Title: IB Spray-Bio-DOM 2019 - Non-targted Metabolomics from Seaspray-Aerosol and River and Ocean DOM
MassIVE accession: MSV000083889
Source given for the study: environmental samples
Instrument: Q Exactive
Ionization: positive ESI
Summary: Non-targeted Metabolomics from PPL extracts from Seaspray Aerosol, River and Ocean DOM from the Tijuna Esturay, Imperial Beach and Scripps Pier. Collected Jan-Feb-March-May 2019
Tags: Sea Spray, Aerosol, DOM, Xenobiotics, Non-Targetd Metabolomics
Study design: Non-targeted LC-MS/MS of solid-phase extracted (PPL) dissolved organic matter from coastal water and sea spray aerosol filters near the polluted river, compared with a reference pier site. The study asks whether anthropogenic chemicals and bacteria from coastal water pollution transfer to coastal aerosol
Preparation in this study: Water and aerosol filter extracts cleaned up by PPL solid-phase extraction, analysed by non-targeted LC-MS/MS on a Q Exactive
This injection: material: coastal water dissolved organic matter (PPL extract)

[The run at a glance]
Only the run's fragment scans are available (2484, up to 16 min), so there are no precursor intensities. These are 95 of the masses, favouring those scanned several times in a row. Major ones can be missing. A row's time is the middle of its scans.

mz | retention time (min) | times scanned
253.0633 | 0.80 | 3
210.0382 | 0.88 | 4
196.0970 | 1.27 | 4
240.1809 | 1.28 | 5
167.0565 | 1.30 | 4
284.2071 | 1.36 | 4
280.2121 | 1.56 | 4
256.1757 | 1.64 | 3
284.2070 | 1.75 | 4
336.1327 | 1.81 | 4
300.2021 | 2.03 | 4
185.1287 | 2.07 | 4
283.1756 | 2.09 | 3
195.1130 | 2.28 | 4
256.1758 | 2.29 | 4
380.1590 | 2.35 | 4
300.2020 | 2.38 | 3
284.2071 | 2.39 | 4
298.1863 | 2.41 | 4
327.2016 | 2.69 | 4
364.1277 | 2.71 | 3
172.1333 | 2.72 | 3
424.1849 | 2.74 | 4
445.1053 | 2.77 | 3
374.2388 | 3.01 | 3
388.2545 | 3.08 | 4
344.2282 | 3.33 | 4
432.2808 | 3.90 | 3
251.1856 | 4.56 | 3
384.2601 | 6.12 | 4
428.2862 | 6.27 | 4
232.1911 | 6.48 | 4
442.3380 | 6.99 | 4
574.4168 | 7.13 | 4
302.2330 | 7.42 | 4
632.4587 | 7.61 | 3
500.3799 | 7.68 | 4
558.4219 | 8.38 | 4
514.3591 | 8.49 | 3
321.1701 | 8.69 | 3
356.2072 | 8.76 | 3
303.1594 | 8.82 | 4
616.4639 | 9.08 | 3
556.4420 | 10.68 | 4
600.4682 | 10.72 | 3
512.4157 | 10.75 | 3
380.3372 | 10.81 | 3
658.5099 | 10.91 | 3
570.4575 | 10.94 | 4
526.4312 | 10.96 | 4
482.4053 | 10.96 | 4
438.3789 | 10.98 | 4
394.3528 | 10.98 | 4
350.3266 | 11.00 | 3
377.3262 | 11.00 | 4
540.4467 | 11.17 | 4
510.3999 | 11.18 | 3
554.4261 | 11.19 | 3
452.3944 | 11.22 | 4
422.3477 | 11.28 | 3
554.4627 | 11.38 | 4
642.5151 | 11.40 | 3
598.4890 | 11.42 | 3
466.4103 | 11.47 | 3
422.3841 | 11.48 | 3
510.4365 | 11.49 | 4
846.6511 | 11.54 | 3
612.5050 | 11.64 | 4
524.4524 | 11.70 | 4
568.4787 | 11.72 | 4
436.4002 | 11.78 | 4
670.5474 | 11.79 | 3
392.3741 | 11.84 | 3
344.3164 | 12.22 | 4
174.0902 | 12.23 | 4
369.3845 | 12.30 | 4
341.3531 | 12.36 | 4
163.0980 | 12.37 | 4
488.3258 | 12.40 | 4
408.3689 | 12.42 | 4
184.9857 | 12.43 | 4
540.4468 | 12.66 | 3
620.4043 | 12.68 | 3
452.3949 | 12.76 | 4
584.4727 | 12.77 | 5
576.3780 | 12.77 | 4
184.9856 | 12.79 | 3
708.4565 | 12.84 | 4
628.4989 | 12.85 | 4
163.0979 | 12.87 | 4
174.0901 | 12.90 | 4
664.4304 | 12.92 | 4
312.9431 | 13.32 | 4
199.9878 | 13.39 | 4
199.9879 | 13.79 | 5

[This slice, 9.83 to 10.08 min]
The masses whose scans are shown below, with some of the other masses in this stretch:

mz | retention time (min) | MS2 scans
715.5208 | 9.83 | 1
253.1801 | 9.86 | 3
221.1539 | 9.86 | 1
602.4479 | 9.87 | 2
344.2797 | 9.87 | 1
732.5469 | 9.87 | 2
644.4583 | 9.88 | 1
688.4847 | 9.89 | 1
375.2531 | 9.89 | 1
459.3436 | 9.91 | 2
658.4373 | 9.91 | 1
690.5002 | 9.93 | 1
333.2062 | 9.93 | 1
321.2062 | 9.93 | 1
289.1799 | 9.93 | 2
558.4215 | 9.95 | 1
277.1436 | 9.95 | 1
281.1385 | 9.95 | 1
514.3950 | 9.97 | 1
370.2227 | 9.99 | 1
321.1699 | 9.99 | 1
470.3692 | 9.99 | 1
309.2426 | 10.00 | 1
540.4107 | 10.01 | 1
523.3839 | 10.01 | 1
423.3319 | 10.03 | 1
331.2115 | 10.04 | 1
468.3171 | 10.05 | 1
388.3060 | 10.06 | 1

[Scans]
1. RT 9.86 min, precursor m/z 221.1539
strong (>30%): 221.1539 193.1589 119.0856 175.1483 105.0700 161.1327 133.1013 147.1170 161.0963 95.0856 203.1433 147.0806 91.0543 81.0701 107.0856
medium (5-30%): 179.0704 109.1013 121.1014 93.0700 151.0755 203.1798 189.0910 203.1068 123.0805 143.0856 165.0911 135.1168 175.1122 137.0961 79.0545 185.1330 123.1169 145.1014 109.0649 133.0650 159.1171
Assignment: Composition C14H21O2+; not identified further. (p = 1.00).
Peaks: 221.1539 = C14H21O2+ precursor; 203.1433 = C14H19O+; 193.1589 = C13H21O+; 185.1330 = C14H17+; 175.1483 = C13H19+; 175.1122 = C12H15O+; 165.0911 = C10H13O2+; 161.1327 = C12H17+; 161.0963 = C11H13O+; 159.1171 = C12H15+; 151.0755 = C9H11O2+; 147.1170 = C11H15+; 147.0806 = C10H11O+; 145.1014 = C11H13+; 143.0856 = C11H11+; 137.0961 = C9H13O+; 135.1168 = C10H15+; 133.0650 = C9H9O+; 123.1169 = C9H15+; 123.0805 = C8H11O+; 121.1014 = C9H13+; 119.0856 = C9H11+; 109.1013 = C8H13+; 109.0649 = C7H9O+; 107.0856 = C8H11+; 105.0700 = C8H9+; 95.0856 = C7H11+; 93.0700 = C7H9+; 91.0543 = C7H7+; 81.0701 = C6H9+; 79.0545 = C6H7+

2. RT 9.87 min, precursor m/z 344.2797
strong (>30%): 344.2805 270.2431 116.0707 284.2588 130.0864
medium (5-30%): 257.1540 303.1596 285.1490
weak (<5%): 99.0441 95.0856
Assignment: Composition C19H38NO4+; not identified further. (p = 1.00).
Peaks: 344.2805 = C19H38NO4+ precursor; 284.2588 = C17H34NO2+; 270.2431 = C16H32NO2+; 130.0864 = C6H12NO2+; 116.0707 = C5H10NO2+; 99.0441 = C5H7O2+; 95.0856 = C7H11+

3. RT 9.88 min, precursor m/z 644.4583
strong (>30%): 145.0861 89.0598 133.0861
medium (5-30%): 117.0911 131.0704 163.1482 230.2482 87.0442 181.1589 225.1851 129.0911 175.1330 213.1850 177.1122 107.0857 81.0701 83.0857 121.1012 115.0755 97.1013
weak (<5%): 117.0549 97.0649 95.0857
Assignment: Composition C31H66NO12+; not identified further. (p = 0.99).
Peaks: 230.2482 = C14H32NO+; 225.1851 = C14H25O2+; 213.1850 = C13H25O2+; 181.1589 = C12H21O+; 177.1122 = C8H17O4+; 175.1330 = C9H19O3+; 163.1482 = C12H19+; 145.0861 = C7H13O3+; 131.0704 = C6H11O3+; 129.0911 = C7H13O2+; 121.1012 = C9H13+; 117.0911 = C6H13O2+; 117.0549 = C5H9O3+; 115.0755 = C6H11O2+; 107.0857 = C8H11+; 97.1013 = C7H13+; 97.0649 = C6H9O+; 95.0857 = C7H11+; 89.0598 = C4H9O2+; 87.0442 = C4H7O2+; 83.0857 = C6H11+; 81.0701 = C6H9+

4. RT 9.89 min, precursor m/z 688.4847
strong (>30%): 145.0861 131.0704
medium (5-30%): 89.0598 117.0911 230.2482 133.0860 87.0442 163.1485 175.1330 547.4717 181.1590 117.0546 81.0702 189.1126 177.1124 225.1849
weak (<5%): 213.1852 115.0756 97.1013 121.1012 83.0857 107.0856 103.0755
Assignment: Likely formula C33H66O13 ([M+NH4]+, ion C33H70NO13+). (p = 0.92).
Peaks: 230.2482 = C14H32NO+; 225.1849 = C14H25O2+; 213.1852 = C13H25O2+; 189.1126 = C9H17O4+; 181.1590 = C12H21O+; 177.1124 = C8H17O4+; 175.1330 = C9H19O3+; 163.1485 = C12H19+; 145.0861 = C7H13O3+; 131.0704 = C6H11O3+; 121.1012 = C9H13+; 117.0911 = C6H13O2+; 117.0546 = C5H9O3+; 115.0756 = C6H11O2+; 107.0856 = C8H11+; 103.0755 = C5H11O2+; 97.1013 = C7H13+; 89.0598 = C4H9O2+; 87.0442 = C4H7O2+; 83.0857 = C6H11+; 81.0702 = C6H9+

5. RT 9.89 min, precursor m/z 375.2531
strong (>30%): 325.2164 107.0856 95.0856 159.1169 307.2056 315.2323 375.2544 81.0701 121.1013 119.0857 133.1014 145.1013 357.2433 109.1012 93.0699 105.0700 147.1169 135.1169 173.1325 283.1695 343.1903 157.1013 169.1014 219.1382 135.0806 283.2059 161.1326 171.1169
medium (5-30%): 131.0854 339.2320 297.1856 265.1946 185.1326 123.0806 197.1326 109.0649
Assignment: Composition C23H35O4+; not identified further. (p = 1.00).
Peaks: 375.2544 = C23H35O4+ precursor; 357.2433 = C23H33O3+; 339.2320 = C23H31O2+; 325.2164 = C22H29O2+; 315.2323 = C21H31O2+; 307.2056 = C22H27O+; 297.1856 = C20H25O2+; 283.2059 = C20H27O+; 265.1946 = C20H25+; 219.1382 = C14H19O2+; 197.1326 = C15H17+; 185.1326 = C14H17+; 173.1325 = C13H17+; 171.1169 = C13H15+; 169.1014 = C13H13+; 161.1326 = C12H17+; 159.1169 = C12H15+; 157.1013 = C12H13+; 147.1169 = C11H15+; 145.1013 = C11H13+; 135.1169 = C10H15+; 135.0806 = C9H11O+; 131.0854 = C10H11+; 123.0806 = C8H11O+; 121.1013 = C9H13+; 119.0857 = C9H11+; 109.1012 = C8H13+; 109.0649 = C7H9O+; 107.0856 = C8H11+; 105.0700 = C8H9+; 95.0856 = C7H11+; 93.0699 = C7H9+; 81.0701 = C6H9+

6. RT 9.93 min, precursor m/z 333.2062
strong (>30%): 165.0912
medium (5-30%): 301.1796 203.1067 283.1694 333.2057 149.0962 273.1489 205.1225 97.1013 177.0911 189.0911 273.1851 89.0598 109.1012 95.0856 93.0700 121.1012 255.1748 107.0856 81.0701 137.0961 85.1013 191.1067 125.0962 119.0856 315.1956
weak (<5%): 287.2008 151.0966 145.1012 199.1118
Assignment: Composition C20H29O4+; not identified further. (p = 1.00).
Peaks: 333.2057 = C20H29O4+ precursor; 315.1956 = C20H27O3+; 301.1796 = C19H25O3+; 287.2008 = C19H27O2+; 283.1694 = C19H23O2+; 273.1851 = C18H25O2+; 273.1489 = C17H21O3+; 255.1748 = C18H23O+; 205.1225 = C13H17O2+; 203.1067 = C13H15O2+; 199.1118 = C14H15O+; 191.1067 = C12H15O2+; 189.0911 = C12H13O2+; 177.0911 = C11H13O2+; 165.0912 = C10H13O2+; 151.0966 = C6H15O4+; 149.0962 = C10H13O+; 145.1012 = C11H13+; 137.0961 = C9H13O+; 125.0962 = C8H13O+; 121.1012 = C9H13+; 119.0856 = C9H11+; 109.1012 = C8H13+; 107.0856 = C8H11+; 97.1013 = C7H13+; 95.0856 = C7H11+; 93.0700 = C7H9+; 85.1013 = C6H13+; 81.0701 = C6H9+

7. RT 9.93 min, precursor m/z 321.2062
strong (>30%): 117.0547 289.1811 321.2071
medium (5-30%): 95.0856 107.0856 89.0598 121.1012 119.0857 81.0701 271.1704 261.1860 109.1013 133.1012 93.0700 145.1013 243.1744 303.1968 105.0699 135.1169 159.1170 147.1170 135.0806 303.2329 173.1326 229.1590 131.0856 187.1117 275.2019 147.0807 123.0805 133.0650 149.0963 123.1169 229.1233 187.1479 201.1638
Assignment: Composition C19H29O4+; not identified further. (p = 1.00).
Peaks: 321.2071 = C19H29O4+ precursor; 303.1968 = C19H27O3+; 289.1811 = C18H25O3+; 275.2019 = C18H27O2+; 271.1704 = C18H23O2+; 261.1860 = C17H25O2+; 243.1744 = C17H23O+; 229.1590 = C16H21O+; 201.1638 = C15H21+; 187.1479 = C14H19+; 187.1117 = C13H15O+; 173.1326 = C13H17+; 159.1170 = C12H15+; 149.0963 = C10H13O+; 147.1170 = C11H15+; 147.0807 = C10H11O+; 145.1013 = C11H13+; 135.1169 = C10H15+; 135.0806 = C9H11O+; 133.0650 = C9H9O+; 131.0856 = C10H11+; 123.1169 = C9H15+; 123.0805 = C8H11O+; 121.1012 = C9H13+; 119.0857 = C9H11+; 117.0547 = C5H9O3+; 109.1013 = C8H13+; 107.0856 = C8H11+; 105.0699 = C8H9+; 95.0856 = C7H11+; 93.0700 = C7H9+; 81.0701 = C6H9+

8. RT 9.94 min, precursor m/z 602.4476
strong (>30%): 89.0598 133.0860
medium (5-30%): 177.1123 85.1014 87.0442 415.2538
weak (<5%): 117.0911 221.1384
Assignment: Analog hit: Polidocanol | CCCCCCCCCCCCOCCOCCOCCOCCOCCOCCOCCOCCOCCO | [M+NH4]+ | delta +1.9793 | +O -CH2. Likely C29H60O11, observed as [M+NH4]+. The formula is firmer than the structure.
Peaks: 415.2538 = C18H39O10+; 221.1384 = C10H21O5+; 177.1123 = C8H17O4+; 117.0911 = C6H13O2+; 89.0598 = C4H9O2+; 87.0442 = C4H7O2+; 85.1014 = C6H13+

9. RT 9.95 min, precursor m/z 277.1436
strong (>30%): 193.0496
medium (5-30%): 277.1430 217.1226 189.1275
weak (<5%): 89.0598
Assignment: Composition C16H21O4+; not identified further. (p = 0.99).
Peaks: 277.1430 = C16H21O4+ precursor; 217.1226 = C14H17O2+; 193.0496 = C10H9O4+; 189.1275 = C13H17O+

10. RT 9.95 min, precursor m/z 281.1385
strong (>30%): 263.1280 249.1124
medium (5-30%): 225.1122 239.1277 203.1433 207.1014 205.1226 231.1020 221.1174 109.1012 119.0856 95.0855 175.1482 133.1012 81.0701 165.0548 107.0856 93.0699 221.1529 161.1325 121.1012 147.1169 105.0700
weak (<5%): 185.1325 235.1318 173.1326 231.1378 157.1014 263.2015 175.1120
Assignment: Likely formula C15H20O5 ([M+H]+, ion C15H21O5+). (p = 0.92).
Peaks: 263.1280 = C15H19O4+; 249.1124 = C14H17O4+; 239.1277 = C13H19O4+; 231.1020 = C14H15O3+; 225.1122 = C12H17O4+; 221.1174 = C13H17O3+; 207.1014 = C12H15O3+; 205.1226 = C13H17O2+; 203.1433 = C14H19O+; 185.1325 = C14H17+; 175.1482 = C13H19+; 175.1120 = C12H15O+; 173.1326 = C13H17+; 165.0548 = C9H9O3+; 161.1325 = C12H17+; 157.1014 = C12H13+; 147.1169 = C11H15+; 121.1012 = C9H13+; 119.0856 = C9H11+; 109.1012 = C8H13+; 107.0856 = C8H11+; 105.0700 = C8H9+; 95.0855 = C7H11+; 93.0699 = C7H9+; 81.0701 = C6H9+

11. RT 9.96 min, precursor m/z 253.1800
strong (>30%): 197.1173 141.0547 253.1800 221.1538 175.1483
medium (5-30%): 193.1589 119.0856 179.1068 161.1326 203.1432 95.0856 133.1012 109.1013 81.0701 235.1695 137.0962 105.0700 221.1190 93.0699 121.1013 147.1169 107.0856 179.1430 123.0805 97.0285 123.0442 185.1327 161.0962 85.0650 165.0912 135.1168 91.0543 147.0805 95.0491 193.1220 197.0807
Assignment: Likely formula C15H24O3 ([M+H]+, ion C15H25O3+). (p = 0.86).
Peaks: 253.1800 = C15H25O3+ precursor; 235.1695 = C15H23O2+; 221.1538 = C14H21O2+; 203.1432 = C14H19O+; 197.1173 = C11H17O3+; 193.1589 = C13H21O+; 193.1220 = C12H17O2+; 185.1327 = C14H17+; 179.1430 = C12H19O+; 179.1068 = C11H15O2+; 175.1483 = C13H19+; 165.0912 = C10H13O2+; 161.1326 = C12H17+; 147.1169 = C11H15+; 141.0547 = C7H9O3+; 137.0962 = C9H13O+; 135.1168 = C10H15+; 123.0805 = C8H11O+; 123.0442 = C7H7O2+; 121.1013 = C9H13+; 119.0856 = C9H11+; 109.1013 = C8H13+; 107.0856 = C8H11+; 105.0700 = C8H9+; 97.0285 = C5H5O2+; 95.0856 = C7H11+; 95.0491 = C6H7O+; 93.0699 = C7H9+; 91.0543 = C7H7+; 85.0650 = C5H9O+; 81.0701 = C6H9+

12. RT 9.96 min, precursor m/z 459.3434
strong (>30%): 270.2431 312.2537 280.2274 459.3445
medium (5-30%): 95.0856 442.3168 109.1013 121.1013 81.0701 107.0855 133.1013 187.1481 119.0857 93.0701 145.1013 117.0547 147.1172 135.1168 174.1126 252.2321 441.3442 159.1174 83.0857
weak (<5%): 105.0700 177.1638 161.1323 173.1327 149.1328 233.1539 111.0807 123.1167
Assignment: Ion formula probably C24H47N2O6+. (p = 0.84).
Peaks: 459.3445 = C24H47N2O6+ precursor; 442.3168 = C24H44NO6+; 312.2537 = C18H34NO3+; 280.2274 = C17H30NO2+; 270.2431 = C16H32NO2+; 252.2321 = C16H30NO+; 233.1539 = C15H21O2+; 187.1481 = C14H19+; 177.1638 = C13H21+; 174.1126 = C8H16NO3+; 173.1327 = C13H17+; 161.1323 = C12H17+; 159.1174 = C12H15+; 149.1328 = C11H17+; 147.1172 = C11H15+; 145.1013 = C11H13+; 135.1168 = C10H15+; 123.1167 = C9H15+; 121.1013 = C9H13+; 119.0857 = C9H11+; 117.0547 = C5H9O3+; 111.0807 = C7H11O+; 109.1013 = C8H13+; 107.0855 = C8H11+; 105.0700 = C8H9+; 95.0856 = C7H11+; 93.0701 = C7H9+; 83.0857 = C6H11+; 81.0701 = C6H9+

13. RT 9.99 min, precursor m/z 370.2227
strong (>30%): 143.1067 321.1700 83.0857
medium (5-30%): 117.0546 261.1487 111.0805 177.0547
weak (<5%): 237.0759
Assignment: Composition C19H32NO6+; not identified further. (p = 0.99).
Peaks: 321.1700 = C18H25O5+; 261.1487 = C16H21O3+; 177.0547 = C10H9O3+; 143.1067 = C8H15O2+; 117.0546 = C5H9O3+; 111.0805 = C7H11O+; 83.0857 = C6H11+

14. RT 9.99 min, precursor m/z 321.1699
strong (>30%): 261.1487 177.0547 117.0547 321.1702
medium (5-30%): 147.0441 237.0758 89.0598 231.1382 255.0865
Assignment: Composition C18H25O5+; not identified further. (p = 0.99).
Peaks: 321.1702 = C18H25O5+ precursor; 261.1487 = C16H21O3+; 237.0758 = C12H13O5+; 231.1382 = C15H19O2+; 177.0547 = C10H9O3+; 147.0441 = C9H7O2+; 117.0547 = C5H9O3+

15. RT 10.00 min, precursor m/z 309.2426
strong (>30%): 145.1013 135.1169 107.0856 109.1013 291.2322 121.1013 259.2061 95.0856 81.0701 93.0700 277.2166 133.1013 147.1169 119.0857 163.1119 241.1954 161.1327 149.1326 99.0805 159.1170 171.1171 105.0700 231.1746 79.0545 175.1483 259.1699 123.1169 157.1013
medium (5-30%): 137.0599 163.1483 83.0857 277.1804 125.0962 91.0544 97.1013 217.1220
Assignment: Composition C19H33O3+; not identified further. (p = 1.00).
Peaks: 291.2322 = C19H31O2+; 277.2166 = C18H29O2+; 259.2061 = C18H27O+; 241.1954 = C18H25+; 231.1746 = C16H23O+; 175.1483 = C13H19+; 163.1483 = C12H19+; 163.1119 = C11H15O+; 161.1327 = C12H17+; 159.1170 = C12H15+; 157.1013 = C12H13+; 149.1326 = C11H17+; 147.1169 = C11H15+; 145.1013 = C11H13+; 137.0599 = C8H9O2+; 135.1169 = C10H15+; 125.0962 = C8H13O+; 123.1169 = C9H15+; 121.1013 = C9H13+; 119.0857 = C9H11+; 109.1013 = C8H13+; 107.0856 = C8H11+; 105.0700 = C8H9+; 99.0805 = C6H11O+; 97.1013 = C7H13+; 95.0856 = C7H11+; 93.0700 = C7H9+; 91.0544 = C7H7+; 83.0857 = C6H11+; 81.0701 = C6H9+; 79.0545 = C6H7+

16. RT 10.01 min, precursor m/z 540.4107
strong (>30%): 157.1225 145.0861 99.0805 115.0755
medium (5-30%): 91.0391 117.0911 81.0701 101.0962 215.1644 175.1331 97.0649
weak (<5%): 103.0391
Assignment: Likely formula C27H54O9 ([M+NH4]+, ion C27H58NO9+). (p = 0.94). Class: Organooxygen compounds.
Peaks: 215.1644 = C12H23O3+; 175.1331 = C9H19O3+; 157.1225 = C9H17O2+; 145.0861 = C7H13O3+; 117.0911 = C6H13O2+; 115.0755 = C6H11O2+; 103.0391 = C4H7O3+; 101.0962 = C6H13O+; 99.0805 = C6H11O+; 97.0649 = C6H9O+; 91.0391 = C3H7O3+; 81.0701 = C6H9+
Ranked candidates for C27H54O9 [M+NH4]+: C=CCOCC(C)OCC(C)OCC(C)OCC(C)OCC(C)OCC(C)OCC(C)OCC(C)O (in silico) (0.20); none of these (0.80)

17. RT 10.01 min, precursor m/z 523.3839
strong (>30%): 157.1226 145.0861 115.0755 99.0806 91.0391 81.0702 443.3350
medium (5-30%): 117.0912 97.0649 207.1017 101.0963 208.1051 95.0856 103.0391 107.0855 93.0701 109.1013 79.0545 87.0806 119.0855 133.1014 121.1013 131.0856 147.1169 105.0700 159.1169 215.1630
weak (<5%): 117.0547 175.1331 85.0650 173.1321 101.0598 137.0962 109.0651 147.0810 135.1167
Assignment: Appears at about the same time as scan 16, and the two masses fit one molecule, C27H54O9, as [M+NH4]+ there and [M+H]+ here. The ion is then C27H55O9+.
Peaks: 207.1017 = C12H15O3+; 175.1331 = C9H19O3+; 173.1321 = C13H17+; 159.1169 = C12H15+; 157.1226 = C9H17O2+; 147.1169 = C11H15+; 147.0810 = C10H11O+; 145.0861 = C7H13O3+; 137.0962 = C9H13O+; 135.1167 = C10H15+; 131.0856 = C10H11+; 121.1013 = C9H13+; 119.0855 = C9H11+; 117.0912 = C6H13O2+; 117.0547 = C5H9O3+; 115.0755 = C6H11O2+; 109.1013 = C8H13+; 109.0651 = C7H9O+; 107.0855 = C8H11+; 105.0700 = C8H9+; 103.0391 = C4H7O3+; 101.0963 = C6H13O+; 101.0598 = C5H9O2+; 99.0806 = C6H11O+; 97.0649 = C6H9O+; 95.0856 = C7H11+; 93.0701 = C7H9+; 91.0391 = C3H7O3+; 87.0806 = C5H11O+; 85.0650 = C5H9O+; 81.0702 = C6H9+; 79.0545 = C6H7+

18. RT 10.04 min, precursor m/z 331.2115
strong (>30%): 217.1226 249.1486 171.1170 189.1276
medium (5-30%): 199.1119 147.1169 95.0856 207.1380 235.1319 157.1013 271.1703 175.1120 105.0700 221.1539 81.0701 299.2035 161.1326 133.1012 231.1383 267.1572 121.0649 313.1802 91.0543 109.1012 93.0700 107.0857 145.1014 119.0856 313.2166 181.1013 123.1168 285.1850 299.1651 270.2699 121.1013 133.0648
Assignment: Ion formula probably C17H31O6+. (p = 0.81).
Peaks: 249.1486 = C15H21O3+; 231.1383 = C15H19O2+; 221.1539 = C14H21O2+; 217.1226 = C14H17O2+; 199.1119 = C14H15O+; 181.1013 = C14H13+; 175.1120 = C12H15O+; 171.1170 = C13H15+; 161.1326 = C12H17+; 157.1013 = C12H13+; 147.1169 = C11H15+; 145.1014 = C11H13+; 133.0648 = C9H9O+; 123.1168 = C9H15+; 121.1013 = C9H13+; 121.0649 = C8H9O+; 119.0856 = C9H11+; 109.1012 = C8H13+; 107.0857 = C8H11+; 105.0700 = C8H9+; 95.0856 = C7H11+; 93.0700 = C7H9+; 91.0543 = C7H7+; 81.0701 = C6H9+

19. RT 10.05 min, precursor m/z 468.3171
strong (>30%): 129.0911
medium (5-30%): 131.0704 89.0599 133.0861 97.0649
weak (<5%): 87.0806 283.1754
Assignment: Likely formula C22H42O9 ([M+NH4]+, ion C22H46NO9+). (p = 0.72).
Peaks: 283.1754 = C12H27O7+; 131.0704 = C6H11O3+; 129.0911 = C7H13O2+; 97.0649 = C6H9O+; 89.0599 = C4H9O2+; 87.0806 = C5H11O+

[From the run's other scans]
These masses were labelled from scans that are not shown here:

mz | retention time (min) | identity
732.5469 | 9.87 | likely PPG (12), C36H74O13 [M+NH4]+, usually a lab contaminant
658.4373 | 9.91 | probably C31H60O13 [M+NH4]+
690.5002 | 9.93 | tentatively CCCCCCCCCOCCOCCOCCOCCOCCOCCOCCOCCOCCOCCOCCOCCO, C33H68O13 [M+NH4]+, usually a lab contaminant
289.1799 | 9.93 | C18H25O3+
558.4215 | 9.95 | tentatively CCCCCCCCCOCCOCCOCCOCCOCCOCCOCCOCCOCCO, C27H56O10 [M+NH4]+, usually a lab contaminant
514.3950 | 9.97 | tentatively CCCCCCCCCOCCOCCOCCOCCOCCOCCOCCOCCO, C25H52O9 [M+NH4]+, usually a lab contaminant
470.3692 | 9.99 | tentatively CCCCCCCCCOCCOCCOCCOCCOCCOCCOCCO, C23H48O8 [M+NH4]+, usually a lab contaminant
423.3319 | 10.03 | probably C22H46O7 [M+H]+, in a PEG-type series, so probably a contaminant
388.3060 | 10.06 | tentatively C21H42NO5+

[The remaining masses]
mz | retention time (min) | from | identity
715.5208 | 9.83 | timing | probably [M+H]+ of the molecule that gives 732.5469 (likely PPG (12)), usually a lab contaminant
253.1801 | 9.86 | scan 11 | probably C15H24O3 [M+H]+
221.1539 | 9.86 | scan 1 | C14H21O2+
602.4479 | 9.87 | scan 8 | probably C29H60O11 [M+NH4]+
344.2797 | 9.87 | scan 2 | C19H38NO4+
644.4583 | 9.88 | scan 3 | C31H66NO12+
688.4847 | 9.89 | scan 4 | probably C33H66O13 [M+NH4]+
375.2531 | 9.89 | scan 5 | C23H35O4+
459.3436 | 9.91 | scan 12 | tentatively C24H47N2O6+
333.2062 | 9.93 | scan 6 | C20H29O4+
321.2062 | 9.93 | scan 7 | C19H29O4+
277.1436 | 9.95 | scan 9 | C16H21O4+
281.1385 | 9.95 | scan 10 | probably C15H20O5 [M+H]+
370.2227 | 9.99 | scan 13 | C19H32NO6+
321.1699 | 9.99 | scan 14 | C18H25O5+
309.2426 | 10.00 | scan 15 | C19H33O3+
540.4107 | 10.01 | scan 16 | probably C27H54O9 [M+NH4]+
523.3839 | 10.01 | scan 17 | probably C27H55O9+
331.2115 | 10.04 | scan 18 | tentatively C17H31O6+
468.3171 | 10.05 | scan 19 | probably C22H42O9 [M+NH4]+

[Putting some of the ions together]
- At 9.87 min, 2 masses probably come from one molecule, likely PPG (12) (C36H74O13), usually a lab contaminant: 732.5469 [M+NH4]+ and 715.5208 [M+H]+.